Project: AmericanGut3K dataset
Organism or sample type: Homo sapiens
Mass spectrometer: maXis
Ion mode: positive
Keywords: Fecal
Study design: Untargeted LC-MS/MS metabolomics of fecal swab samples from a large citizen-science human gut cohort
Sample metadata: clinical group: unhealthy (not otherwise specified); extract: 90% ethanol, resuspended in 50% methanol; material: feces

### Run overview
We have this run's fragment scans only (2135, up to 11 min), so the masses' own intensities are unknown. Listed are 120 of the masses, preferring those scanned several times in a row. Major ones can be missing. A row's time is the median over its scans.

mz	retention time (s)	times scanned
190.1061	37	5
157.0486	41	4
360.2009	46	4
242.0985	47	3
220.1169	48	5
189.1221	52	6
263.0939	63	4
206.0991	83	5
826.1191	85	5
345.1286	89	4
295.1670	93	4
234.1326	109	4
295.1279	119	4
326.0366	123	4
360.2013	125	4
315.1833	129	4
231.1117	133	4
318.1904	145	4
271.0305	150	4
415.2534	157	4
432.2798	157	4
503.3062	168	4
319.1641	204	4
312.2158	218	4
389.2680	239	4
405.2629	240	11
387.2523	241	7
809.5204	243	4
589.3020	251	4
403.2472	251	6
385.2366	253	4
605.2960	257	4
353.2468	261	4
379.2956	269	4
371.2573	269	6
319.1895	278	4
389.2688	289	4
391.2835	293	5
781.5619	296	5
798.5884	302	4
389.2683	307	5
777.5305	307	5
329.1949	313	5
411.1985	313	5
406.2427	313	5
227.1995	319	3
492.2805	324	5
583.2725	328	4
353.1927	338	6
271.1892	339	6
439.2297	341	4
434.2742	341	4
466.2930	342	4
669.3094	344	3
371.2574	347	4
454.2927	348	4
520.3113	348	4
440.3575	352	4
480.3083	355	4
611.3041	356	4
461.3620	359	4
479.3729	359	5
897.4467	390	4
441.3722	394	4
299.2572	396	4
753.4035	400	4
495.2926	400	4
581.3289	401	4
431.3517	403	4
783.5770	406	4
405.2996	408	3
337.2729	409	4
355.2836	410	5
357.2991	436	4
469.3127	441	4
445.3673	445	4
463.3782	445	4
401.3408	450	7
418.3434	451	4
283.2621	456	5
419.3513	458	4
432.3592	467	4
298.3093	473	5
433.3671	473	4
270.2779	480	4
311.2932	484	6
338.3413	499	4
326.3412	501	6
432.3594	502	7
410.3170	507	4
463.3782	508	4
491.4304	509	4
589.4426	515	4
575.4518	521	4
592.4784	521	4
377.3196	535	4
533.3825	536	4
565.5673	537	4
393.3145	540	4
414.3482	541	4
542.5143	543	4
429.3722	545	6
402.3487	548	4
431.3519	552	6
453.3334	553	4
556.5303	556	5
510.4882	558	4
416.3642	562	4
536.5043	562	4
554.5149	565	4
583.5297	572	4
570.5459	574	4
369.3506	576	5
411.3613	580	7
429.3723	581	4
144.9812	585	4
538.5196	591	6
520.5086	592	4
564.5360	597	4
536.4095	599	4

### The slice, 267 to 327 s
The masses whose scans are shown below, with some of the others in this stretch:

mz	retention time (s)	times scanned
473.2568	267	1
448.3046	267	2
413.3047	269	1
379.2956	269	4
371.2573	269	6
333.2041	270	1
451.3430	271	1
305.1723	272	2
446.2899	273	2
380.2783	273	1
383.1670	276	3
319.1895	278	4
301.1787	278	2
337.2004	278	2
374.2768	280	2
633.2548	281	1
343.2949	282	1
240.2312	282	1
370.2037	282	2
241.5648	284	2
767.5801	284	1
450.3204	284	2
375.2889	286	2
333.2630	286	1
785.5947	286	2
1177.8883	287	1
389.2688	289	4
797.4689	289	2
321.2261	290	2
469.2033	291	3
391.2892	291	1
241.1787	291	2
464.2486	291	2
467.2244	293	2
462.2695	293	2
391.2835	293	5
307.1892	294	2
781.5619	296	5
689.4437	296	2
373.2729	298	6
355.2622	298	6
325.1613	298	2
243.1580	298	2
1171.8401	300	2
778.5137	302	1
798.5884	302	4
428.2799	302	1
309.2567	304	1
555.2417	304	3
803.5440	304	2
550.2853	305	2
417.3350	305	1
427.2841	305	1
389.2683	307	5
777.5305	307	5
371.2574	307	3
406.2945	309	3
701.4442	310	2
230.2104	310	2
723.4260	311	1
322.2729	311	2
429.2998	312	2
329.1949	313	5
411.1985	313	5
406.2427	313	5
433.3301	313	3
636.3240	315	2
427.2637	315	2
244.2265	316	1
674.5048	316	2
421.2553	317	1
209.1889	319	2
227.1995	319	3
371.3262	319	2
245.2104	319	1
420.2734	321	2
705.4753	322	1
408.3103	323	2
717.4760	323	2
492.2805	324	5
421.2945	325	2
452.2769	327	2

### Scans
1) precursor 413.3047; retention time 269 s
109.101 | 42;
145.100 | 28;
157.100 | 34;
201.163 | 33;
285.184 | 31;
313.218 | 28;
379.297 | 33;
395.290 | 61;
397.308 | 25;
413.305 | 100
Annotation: Tentative composition C27H41O3+. This scan alone may not settle the call.
Fragment ions: 413.305 C27H41O3+ precursor; 395.290 C27H39O2+ (H2O lost); 285.184 C19H25O2+ (C8H16O lost); 201.163 C15H21+; 157.100 C12H13+; 145.100 C11H13+; 109.101 C8H13+

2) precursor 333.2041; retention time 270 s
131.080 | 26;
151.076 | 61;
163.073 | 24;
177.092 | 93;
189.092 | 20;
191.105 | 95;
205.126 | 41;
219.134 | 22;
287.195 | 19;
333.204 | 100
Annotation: Tentative composition C20H29O4+.

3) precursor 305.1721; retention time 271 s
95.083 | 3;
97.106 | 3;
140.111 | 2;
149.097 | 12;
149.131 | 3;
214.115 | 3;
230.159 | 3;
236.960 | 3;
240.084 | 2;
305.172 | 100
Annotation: Formula: undetermined. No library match.

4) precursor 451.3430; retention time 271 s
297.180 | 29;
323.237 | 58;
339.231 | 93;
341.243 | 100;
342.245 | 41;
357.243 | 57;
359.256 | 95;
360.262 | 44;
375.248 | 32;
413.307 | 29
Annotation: The ion is C27H47O5+. This scan alone may not settle the call. Some main peaks are unassigned, so the spectrum may be mixed.

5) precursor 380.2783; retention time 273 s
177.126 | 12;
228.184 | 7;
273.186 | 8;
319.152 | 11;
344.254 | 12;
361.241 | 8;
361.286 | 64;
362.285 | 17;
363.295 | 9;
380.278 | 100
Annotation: Neutral losses: 2 H2O to 344.254. Formula: undetermined. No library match.

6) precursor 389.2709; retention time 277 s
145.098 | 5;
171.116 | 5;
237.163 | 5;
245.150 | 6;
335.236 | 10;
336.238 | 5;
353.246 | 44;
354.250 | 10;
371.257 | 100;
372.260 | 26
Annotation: The ion is C24H37O4+.
Fragment ions: 371.257 C24H35O3+ (H2O lost); 353.246 C24H33O2+ (2 H2O lost); 335.236 C24H31O+ (3 H2O lost); 245.150 C16H21O2+ (C8H16O2 lost); 171.116 C13H15+

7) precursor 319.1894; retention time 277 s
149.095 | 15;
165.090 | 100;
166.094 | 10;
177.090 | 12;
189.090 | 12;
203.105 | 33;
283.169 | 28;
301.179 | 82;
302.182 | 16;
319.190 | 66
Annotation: The ion is C19H27O4+.
Fragment ions: 319.190 C19H27O4+ precursor; 301.179 C19H25O3+ (H2O lost); 283.169 C19H23O2+ (2 H2O lost); 203.105 C13H15O2+ (C6H12O2 lost); 189.090 C12H13O2+ (C7H14O2 lost); 177.090 C11H13O2+ (C8H14O2 lost); 165.090 C10H13O2+ (C9H14O2 lost); 149.095 C10H13O+ (C9H14O3 lost)

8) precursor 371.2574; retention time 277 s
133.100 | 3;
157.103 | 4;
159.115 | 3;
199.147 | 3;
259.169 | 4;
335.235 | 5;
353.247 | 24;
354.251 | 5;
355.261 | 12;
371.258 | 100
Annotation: The ion is C24H35O3+. May be an in-source fragment.
Fragment ions: 371.258 C24H35O3+ precursor; 353.247 C24H33O2+ (H2O lost); 335.235 C24H31O+ (2 H2O lost); 259.169 C17H23O2+ (C7H12O lost); 199.147 C15H19+ (C9H16O3 lost); 159.115 C12H15+; 133.100 C10H13+

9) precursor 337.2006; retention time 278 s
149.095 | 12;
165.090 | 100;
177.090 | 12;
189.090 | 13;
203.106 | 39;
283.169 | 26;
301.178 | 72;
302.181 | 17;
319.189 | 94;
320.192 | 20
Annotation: The ion is C19H29O5+.
Fragment ions: 319.189 C19H27O4+ (H2O lost); 301.178 C19H25O3+ (2 H2O lost); 283.169 C19H23O2+ (3 H2O lost); 203.106 C13H15O2+ (C6H14O3 lost); 189.090 C12H13O2+ (C7H16O3 lost); 177.090 C11H13O2+ (C8H16O3 lost); 165.090 C10H13O2+ (C9H16O3 lost); 149.095 C10H13O+ (C9H16O4 lost)

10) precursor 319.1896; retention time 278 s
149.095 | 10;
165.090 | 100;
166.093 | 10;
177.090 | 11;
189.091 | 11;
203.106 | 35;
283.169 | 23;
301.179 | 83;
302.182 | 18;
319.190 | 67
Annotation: The ion is C19H27O4+.
Fragment ions: 319.190 C19H27O4+ precursor; 301.179 C19H25O3+ (H2O lost); 283.169 C19H23O2+ (2 H2O lost); 203.106 C13H15O2+ (C6H12O2 lost); 189.091 C12H13O2+ (C7H14O2 lost); 177.090 C11H13O2+ (C8H14O2 lost); 165.090 C10H13O2+ (C9H14O2 lost); 149.095 C10H13O+ (C9H14O3 lost)

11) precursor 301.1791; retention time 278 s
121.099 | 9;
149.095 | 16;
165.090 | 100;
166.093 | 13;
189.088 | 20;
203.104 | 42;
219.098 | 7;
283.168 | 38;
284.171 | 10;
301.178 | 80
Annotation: The ion is C19H25O3+.
Fragment ions: 301.178 C19H25O3+ precursor; 283.168 C19H23O2+ (H2O lost); 203.104 C13H15O2+ (C6H10O lost); 165.090 C10H13O2+ (C9H12O lost); 149.095 C10H13O+ (C9H12O2 lost); 121.099 C9H13+ (C10H12O3 lost)

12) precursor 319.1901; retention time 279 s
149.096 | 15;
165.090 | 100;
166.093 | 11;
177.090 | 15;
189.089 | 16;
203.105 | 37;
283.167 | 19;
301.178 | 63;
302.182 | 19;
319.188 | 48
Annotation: The ion is C19H27O4+.
Fragment ions: 319.188 C19H27O4+ precursor; 301.178 C19H25O3+ (H2O lost); 283.167 C19H23O2+ (2 H2O lost); 203.105 C13H15O2+ (C6H12O2 lost); 189.089 C12H13O2+ (C7H14O2 lost); 177.090 C11H13O2+ (C8H14O2 lost); 165.090 C10H13O2+ (C9H14O2 lost); 149.096 C10H13O+ (C9H14O3 lost)

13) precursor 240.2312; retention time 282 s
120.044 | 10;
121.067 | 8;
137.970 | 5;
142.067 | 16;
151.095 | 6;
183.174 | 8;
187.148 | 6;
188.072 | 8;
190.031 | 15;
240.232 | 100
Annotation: Tentative composition C15H30NO+. This scan alone may not settle the call.

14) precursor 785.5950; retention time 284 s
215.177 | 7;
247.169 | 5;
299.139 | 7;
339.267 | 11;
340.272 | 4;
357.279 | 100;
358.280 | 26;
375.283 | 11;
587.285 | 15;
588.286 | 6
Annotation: The ion is C48H81O8+.
Fragment ions: 357.279 C24H37O2+; 339.267 C24H35O+; 299.139 C22H19O+; 247.169 C16H23O2+; 215.177 C16H23+

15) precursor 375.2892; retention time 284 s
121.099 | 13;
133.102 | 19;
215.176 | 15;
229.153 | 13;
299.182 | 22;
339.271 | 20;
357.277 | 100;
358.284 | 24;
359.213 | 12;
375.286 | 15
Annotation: The ion is C24H39O3+.
Fragment ions: 375.286 C24H39O3+ precursor; 357.277 C24H37O2+ (H2O lost); 215.176 C16H23+ (C8H16O3 lost); 121.099 C9H13+

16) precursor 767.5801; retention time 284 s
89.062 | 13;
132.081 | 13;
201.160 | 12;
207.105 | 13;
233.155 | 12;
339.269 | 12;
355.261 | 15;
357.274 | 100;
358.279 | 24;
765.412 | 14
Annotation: Tentative composition C48H79O7+. Some main peaks are unassigned, so the spectrum may be mixed.

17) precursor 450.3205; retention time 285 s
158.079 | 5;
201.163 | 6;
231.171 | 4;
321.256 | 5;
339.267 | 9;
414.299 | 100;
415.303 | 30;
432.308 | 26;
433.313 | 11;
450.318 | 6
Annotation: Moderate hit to Glycoursodeoxycholic acid, CC(CCC(O)=NCC(=O)O)C1CCC2C3C(O)CC4CC(O)CCC4(C)C3CCC12C; C26H43NO5 as [M+H]+. The formula is firmer than the structure. The spectrum does not separate it from Glycohyodeoxycholic acid (CC(CCC(=O)NCC(=O)O)C1CCC2C3CC(O)C4CC(O)CCC4(C)C3CCC12C).
Fragment ions: 450.318 C26H44NO5+ precursor; 432.308 C26H42NO4+ (H2O lost); 414.299 C26H40NO3+ (2 H2O lost); 339.267 C24H35O+; 321.256 C24H33+; 201.163 C15H21+

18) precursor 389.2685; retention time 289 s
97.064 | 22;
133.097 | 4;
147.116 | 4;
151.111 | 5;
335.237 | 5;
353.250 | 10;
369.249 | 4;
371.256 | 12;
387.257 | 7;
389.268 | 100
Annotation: The ion is C24H37O4+.
Ranked candidates for C24H36O4 [M+H]+: 3,12-Diketocholanic acid, CC(CCC(=O)O)C1CCC2C3CCC4CC(=O)CCC4(C)C3CC(=O)C12C 21%; 7alpha-hydroxy-3-oxochol-4-en-24-oate, CC(CCC(=O)O)C1CCC2C3C(O)CC4=CC(=O)CCC4(C)C3CCC12C 11%; CCC1CC2C(CCC3(C)C2CCC3(O)CCC(=O)O)C2(C)CCC(=O)C=C12 6%; 6beta-Hydroxy-3-oxochol-4-en-24-oic Acid, CC(CCC(=O)O)C1CCC2C3CC(O)C4=CC(=O)CCC4(C)C3CCC12C 4%; 3beta-Hydroxy-7-oxochol-5-en-24-oic Acid, CC(CCC(=O)O)C1CCC2C3C(=O)C=C4CC(O)CCC4(C)C3CCC12C 4%; something else 54%
Fragment ions: 389.268 C24H37O4+ precursor; 371.256 C24H35O3+ (H2O lost); 335.237 C24H31O+ (3 H2O lost); 151.111 C10H15O+; 147.116 C11H15+; 97.064 C6H9O+

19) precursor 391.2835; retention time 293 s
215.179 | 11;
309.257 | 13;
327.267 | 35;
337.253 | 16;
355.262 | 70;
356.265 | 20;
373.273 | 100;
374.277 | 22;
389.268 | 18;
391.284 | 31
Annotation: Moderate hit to 12-Ketolithocholic acid, C(CC(C)C1CCC2C3CCC4CC(O)CCC4(C)C3CC(=O)C12C)C(=O)O; C24H38O4 as [M+H]+. The formula is firmer than the structure.
Fragment ions: 391.284 C24H39O4+ precursor; 373.273 C24H37O3+ (H2O lost); 355.262 C24H35O2+ (2 H2O lost); 337.253 C24H33O+ (3 H2O lost); 327.267 C23H35O+ (CH2O2 + H2O lost); 309.257 C23H33+; 215.179 C16H23+ (C8H16O4 lost)

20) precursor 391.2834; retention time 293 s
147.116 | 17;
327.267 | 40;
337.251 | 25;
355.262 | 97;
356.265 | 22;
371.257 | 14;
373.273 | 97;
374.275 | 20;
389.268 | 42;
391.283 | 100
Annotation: The ion is C24H39O4+. May be an in-source fragment.
Fragment ions: 391.283 C24H39O4+ precursor; 373.273 C24H37O3+ (H2O lost); 355.262 C24H35O2+ (2 H2O lost); 337.251 C24H33O+ (3 H2O lost); 327.267 C23H35O+ (CH2O2 + H2O lost); 147.116 C11H15+

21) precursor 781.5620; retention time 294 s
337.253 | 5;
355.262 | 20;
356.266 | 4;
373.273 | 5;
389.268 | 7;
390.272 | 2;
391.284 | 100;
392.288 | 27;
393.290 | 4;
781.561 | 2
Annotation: Comes out with scan 19, and the two masses fit one molecule, C24H38O4, as [M+H]+ there and [2M+H]+ here. So this ion is probably C48H77O8+.
Fragment ions: 781.561 C48H77O8+ precursor; 391.284 C24H39O4+; 389.268 C24H37O4+; 373.273 C24H37O3+; 355.262 C24H35O2+; 337.253 C24H33O+

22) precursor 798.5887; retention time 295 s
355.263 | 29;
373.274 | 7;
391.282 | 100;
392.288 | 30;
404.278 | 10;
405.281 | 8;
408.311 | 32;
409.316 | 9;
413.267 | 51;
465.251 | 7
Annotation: The ion is C48H80NO8+. This ion alone may not settle the call.
Fragment ions: 413.267 C26H37O4+; 408.311 C24H42NO4+; 405.281 C21H41O7+; 404.278 C24H38NO4+; 391.282 C24H39O4+; 373.274 C24H37O3+; 355.263 C24H35O2+

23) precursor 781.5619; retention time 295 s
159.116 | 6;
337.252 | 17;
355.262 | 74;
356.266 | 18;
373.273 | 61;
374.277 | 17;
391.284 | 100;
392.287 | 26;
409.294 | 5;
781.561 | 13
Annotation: Elutes with scan 19, and together they fit one molecule, C24H38O4, as [M+H]+ there and [2M+H]+ here. That would make the ion C48H77O8+.
Fragment ions: 781.561 C48H77O8+ precursor; 409.294 C24H41O5+; 391.284 C24H39O4+; 373.273 C24H37O3+; 355.262 C24H35O2+; 337.252 C24H33O+; 159.116 C12H15+

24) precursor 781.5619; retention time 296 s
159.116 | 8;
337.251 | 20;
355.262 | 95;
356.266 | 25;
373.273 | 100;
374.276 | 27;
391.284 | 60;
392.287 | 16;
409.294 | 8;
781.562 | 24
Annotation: Elutes with scan 19, and the two masses fit one molecule, C24H38O4, as [M+H]+ there and [2M+H]+ here. That would make the ion C48H77O8+.
Fragment ions: 781.562 C48H77O8+ precursor; 409.294 C24H41O5+; 391.284 C24H39O4+; 373.273 C24H37O3+; 355.262 C24H35O2+; 337.251 C24H33O+; 159.116 C12H15+

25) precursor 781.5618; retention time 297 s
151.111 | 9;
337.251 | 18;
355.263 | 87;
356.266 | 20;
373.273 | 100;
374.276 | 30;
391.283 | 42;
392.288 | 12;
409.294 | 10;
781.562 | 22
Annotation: Appears at about the same time as scan 19, and together they fit one molecule, C24H38O4, as [M+H]+ there and [2M+H]+ here. So this ion is probably C48H77O8+.
Fragment ions: 781.562 C48H77O8+ precursor; 409.294 C24H41O5+; 391.283 C24H39O4+; 373.273 C24H37O3+; 355.263 C24H35O2+; 337.251 C24H33O+; 151.111 C10H15O+

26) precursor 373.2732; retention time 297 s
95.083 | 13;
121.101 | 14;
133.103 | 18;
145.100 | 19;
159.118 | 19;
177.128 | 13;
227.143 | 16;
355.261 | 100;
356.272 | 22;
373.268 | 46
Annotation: Elutes with scan 19, and the two masses fit one molecule, C24H38O4, as [M+H]+ there and [M+H-H2O]+ here. So this ion is probably C24H37O3+.
Fragment ions: 373.268 C24H37O3+ precursor; 355.261 C24H35O2+ (H2O lost); 227.143 C16H19O+ (C8H18O2 lost); 145.100 C11H13+; 121.101 C9H13+

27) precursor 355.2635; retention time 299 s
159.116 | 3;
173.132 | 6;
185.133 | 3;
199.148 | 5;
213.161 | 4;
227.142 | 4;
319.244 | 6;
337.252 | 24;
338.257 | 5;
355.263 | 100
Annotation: Appears at about the same time as scan 19, and the two masses fit one molecule, C24H38O4, as [M+H]+ there and [M+H-2H2O]+ here. That would make the ion C24H35O2+.
Fragment ions: 355.263 C24H35O2+ precursor; 337.252 C24H33O+ (H2O lost); 227.142 C16H19O+ (C8H16O lost); 213.161 C16H21+ (C8H14O2 lost); 199.148 C15H19+ (C9H16O2 lost); 185.133 C14H17+ (C10H18O2 lost); 173.132 C13H17+ (C11H18O2 lost); 159.116 C12H15+ (C12H20O2 lost)

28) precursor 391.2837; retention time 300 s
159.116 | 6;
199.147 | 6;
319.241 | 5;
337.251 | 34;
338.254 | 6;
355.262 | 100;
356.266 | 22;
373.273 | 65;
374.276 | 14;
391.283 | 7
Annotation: The ion is C24H39O4+. May be an in-source fragment.
Fragment ions: 391.283 C24H39O4+ precursor; 373.273 C24H37O3+ (H2O lost); 355.262 C24H35O2+ (2 H2O lost); 337.251 C24H33O+ (3 H2O lost); 319.241 C24H31+; 199.147 C15H19+ (C9H20O4 lost); 159.116 C12H15+

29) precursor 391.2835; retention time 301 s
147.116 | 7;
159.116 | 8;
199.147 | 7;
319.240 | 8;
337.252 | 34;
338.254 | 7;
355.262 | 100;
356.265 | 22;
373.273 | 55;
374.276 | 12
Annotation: The ion is C24H39O4+. May be an in-source fragment.
Fragment ions: 373.273 C24H37O3+ (H2O lost); 355.262 C24H35O2+ (2 H2O lost); 337.252 C24H33O+ (3 H2O lost); 319.240 C24H31+; 199.147 C15H19+ (C9H20O4 lost); 159.116 C12H15+; 147.116 C11H15+

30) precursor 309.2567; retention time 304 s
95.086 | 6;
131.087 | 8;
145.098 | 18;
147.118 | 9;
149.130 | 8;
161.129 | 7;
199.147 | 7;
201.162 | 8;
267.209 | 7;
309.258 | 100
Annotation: Tentative composition C23H33+. May be an in-source fragment.

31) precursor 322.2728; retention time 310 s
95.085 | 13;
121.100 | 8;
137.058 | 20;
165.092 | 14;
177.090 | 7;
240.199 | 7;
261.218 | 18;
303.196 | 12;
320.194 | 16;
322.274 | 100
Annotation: The ion is C20H36NO2+.

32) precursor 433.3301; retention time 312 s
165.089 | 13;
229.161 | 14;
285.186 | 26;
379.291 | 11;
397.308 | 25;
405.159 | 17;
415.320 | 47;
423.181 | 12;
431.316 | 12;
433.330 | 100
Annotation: The ion is C27H45O4+.

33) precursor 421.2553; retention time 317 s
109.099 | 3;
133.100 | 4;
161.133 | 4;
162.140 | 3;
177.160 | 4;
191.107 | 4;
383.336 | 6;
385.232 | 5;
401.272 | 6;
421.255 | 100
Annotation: Tentative composition C24H37O6+. This spectrum alone may not be enough to confirm it.

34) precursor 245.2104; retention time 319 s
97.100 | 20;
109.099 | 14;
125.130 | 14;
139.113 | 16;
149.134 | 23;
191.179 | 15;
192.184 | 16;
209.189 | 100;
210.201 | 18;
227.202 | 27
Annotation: The ion is C14H29O3+. This ion alone may not settle the call.

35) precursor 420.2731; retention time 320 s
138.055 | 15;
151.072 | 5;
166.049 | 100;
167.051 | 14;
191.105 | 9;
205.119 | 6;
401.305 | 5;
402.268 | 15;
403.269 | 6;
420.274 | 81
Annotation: Tentative composition C24H38NO5+.
Fragment ions: 420.274 C24H38NO5+ precursor; 191.105 C12H15O2+; 166.049 C8H8NO3+; 138.055 C7H8NO2+

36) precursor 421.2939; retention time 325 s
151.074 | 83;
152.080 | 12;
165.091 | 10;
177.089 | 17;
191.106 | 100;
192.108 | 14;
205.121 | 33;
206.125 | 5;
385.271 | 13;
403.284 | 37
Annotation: Tentative composition C25H41O5+.
Fragment ions: 403.284 C25H39O4+ (H2O lost); 385.271 C25H37O3+ (2 H2O lost); 205.121 C13H17O2+; 191.106 C12H15O2+; 177.089 C11H13O2+; 165.091 C10H13O2+; 151.074 C9H11O2+

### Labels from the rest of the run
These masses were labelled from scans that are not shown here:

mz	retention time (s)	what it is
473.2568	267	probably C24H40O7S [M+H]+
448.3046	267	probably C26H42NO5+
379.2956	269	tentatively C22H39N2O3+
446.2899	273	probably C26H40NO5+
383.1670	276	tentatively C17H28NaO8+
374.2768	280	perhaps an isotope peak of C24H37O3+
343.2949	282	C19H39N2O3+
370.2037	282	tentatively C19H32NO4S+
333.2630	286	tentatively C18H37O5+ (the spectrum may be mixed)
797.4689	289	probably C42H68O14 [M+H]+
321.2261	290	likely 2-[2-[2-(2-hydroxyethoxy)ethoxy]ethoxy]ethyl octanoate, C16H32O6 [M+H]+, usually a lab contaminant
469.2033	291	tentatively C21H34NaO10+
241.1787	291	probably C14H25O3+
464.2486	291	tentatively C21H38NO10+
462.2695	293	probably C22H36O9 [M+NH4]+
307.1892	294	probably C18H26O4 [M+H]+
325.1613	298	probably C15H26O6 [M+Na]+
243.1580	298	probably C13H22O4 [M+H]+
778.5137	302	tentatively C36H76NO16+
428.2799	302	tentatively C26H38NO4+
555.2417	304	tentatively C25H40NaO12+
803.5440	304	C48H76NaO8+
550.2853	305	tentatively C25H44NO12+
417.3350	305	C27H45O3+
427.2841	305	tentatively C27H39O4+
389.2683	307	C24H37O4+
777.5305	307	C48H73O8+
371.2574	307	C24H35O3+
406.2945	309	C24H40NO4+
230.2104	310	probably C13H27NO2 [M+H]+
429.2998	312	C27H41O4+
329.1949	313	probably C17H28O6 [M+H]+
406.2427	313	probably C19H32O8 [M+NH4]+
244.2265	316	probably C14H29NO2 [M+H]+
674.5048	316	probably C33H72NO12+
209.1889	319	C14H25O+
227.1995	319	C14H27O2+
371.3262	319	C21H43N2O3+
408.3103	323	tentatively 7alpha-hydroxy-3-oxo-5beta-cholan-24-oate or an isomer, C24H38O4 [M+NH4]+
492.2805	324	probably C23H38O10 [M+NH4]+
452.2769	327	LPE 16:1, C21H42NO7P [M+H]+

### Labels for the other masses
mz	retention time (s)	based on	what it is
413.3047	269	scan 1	tentatively C27H41O3+
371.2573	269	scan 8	C24H35O3+
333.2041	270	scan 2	tentatively C20H29O4+
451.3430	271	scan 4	probably C27H47O5+ (the spectrum may be mixed)
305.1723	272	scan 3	no label
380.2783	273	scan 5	no label
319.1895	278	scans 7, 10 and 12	C19H27O4+
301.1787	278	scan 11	C19H25O3+
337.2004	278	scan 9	C19H29O5+
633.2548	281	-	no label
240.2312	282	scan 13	tentatively C15H30NO+
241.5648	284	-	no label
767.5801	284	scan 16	tentatively C48H79O7+ (the spectrum may be mixed)
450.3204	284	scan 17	tentatively Glycoursodeoxycholic acid or an isomer, C26H43NO5 [M+H]+
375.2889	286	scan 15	C24H39O3+
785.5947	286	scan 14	C48H81O8+
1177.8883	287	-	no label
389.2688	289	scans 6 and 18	C24H37O4+
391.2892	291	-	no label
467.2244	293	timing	probably [M+Na]+ of the molecule that gives 462.2695 (C22H36O9)
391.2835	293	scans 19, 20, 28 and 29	tentatively 12-Ketolithocholic acid or an isomer, C24H38O4 [M+H]+
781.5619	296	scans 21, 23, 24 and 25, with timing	probably [2M+H]+ of the molecule that gives 391.2835 (tentatively 12-Ketolithocholic acid or an isomer)
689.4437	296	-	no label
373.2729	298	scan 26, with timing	probably [M+H-H2O]+ of the molecule that gives 391.2835 (tentatively 12-Ketolithocholic acid or an isomer)
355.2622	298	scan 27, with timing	probably [M+H-2H2O]+ of the molecule that gives 391.2835 (tentatively 12-Ketolithocholic acid or an isomer)
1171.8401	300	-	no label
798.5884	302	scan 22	probably C48H80NO8+
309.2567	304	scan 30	tentatively C23H33+
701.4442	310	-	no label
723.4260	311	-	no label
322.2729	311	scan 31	probably C20H36NO2+
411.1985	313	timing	probably [M+Na]+ of the molecule that gives 406.2427 (C19H32O8)
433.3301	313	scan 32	probably C27H45O4+
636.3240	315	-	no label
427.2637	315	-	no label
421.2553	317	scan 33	tentatively C24H37O6+
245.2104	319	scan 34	probably C14H29O3+
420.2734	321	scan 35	tentatively C24H38NO5+
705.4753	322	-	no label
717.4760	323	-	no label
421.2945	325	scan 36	tentatively C25H41O5+

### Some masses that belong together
- At 293 s, 2 masses probably come from one molecule, C22H36O9: 462.2695 [M+NH4]+ and 467.2244 [M+Na]+.
- At 293 s, 4 masses probably come from one molecule, tentatively 12-Ketolithocholic acid or an isomer (C24H38O4): 391.2835 [M+H]+, 373.2729 [M+H-H2O]+, 355.2622 [M+H-2H2O]+ and 781.5619 [2M+H]+.
- At 313 s, 2 masses probably come from one molecule, C19H32O8: 406.2427 [M+NH4]+ and 411.1985 [M+Na]+.